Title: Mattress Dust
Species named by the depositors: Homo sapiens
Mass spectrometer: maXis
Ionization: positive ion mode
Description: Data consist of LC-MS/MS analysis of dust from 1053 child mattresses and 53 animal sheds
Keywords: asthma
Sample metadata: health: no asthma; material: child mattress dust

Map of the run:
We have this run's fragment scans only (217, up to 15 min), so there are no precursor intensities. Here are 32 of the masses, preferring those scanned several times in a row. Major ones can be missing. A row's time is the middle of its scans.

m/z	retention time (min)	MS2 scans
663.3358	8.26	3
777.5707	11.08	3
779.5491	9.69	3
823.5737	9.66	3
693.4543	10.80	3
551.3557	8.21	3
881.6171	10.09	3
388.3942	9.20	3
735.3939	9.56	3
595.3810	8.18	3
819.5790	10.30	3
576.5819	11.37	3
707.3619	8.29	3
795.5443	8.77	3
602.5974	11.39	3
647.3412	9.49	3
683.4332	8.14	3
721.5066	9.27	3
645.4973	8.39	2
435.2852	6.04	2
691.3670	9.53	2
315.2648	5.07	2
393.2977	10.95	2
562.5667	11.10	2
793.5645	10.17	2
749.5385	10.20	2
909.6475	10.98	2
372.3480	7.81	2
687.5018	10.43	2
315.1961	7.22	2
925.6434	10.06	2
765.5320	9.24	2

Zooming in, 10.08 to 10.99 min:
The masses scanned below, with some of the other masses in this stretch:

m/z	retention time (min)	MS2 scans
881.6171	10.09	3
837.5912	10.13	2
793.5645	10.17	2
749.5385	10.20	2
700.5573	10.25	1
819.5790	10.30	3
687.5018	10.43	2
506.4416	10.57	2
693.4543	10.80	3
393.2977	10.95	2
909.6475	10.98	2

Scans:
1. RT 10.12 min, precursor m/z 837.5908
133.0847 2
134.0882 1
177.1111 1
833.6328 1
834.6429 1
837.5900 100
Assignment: C42H86NaO14+; most likely C42H86O14 as [M+Na]+. No structure assigned. Another ion of the same compound would help confirm this.
Peak assignments:
837.5900 = C42H86NaO14+ (precursor)
177.1111 = C8H17O4+
133.0847 = C6H13O3+

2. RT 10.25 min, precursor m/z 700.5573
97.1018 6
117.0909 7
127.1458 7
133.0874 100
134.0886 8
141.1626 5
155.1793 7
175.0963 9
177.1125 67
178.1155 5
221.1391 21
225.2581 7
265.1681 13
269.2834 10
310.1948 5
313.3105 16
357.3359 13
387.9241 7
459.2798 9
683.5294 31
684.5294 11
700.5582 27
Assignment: [M+NH4]+ of C36H74O11; a weak lead is CCCCCCCCCCCCCCCCOCCOCCOCCOCCOCCOCCOCCOCCOCCOCCO or something close to it. This scan alone may not settle the call.
Peak assignments:
700.5582 = C36H78NO11+ (precursor)
684.5294 = C35H74NO11+ (loss of CH4)
683.5294 = C36H75O11+ (loss of NH3)
459.2798 = C20H43O11+
357.3359 = C22H45O3+
313.3105 = C20H41O2+
269.2834 = C18H37O+
225.2581 = C16H33+
221.1391 = C10H21O5+
177.1125 = C8H17O4+
175.0963 = C8H15O4+
155.1793 = C11H23+
141.1626 = C10H21+
133.0874 = C6H13O3+
117.0909 = C6H13O2+
97.1018 = C7H13+
Candidates for C36H74O11 [M+NH4]+, with the chance of each:
CCCCCCCCCCCCCCCCOCCOCCOCCOCCOCCOCCOCCOCCOCCOCCO (0.35)
something else (0.65)

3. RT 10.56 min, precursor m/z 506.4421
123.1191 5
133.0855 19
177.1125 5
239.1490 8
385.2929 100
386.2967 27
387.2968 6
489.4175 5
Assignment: Best ion formula, uncertain: C28H60NO6+. Another ion of the same compound would help confirm this. Much of the strong signal is not assigned to this ion.

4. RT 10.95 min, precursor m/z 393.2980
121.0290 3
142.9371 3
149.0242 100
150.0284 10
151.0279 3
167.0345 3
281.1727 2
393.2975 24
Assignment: C22H42NaO4+; most likely C22H42O4 as [M+Na]+. No structure assigned.

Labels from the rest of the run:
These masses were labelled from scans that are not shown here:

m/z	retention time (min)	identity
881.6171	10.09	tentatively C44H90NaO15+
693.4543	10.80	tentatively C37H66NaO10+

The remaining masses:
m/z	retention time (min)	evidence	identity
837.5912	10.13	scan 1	probably C42H86O14 [M+Na]+
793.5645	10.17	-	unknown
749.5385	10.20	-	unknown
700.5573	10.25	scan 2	tentatively CCCCCCCCCCCCCCCCOCCOCCOCCOCCOCCOCCOCCOCCOCCOCCO or an isomer, C36H74O11 [M+NH4]+, usually a lab contaminant
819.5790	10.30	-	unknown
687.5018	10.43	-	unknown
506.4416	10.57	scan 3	tentatively C28H60NO6+ (the spectrum may be mixed)
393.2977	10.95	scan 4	probably C22H42O4 [M+Na]+
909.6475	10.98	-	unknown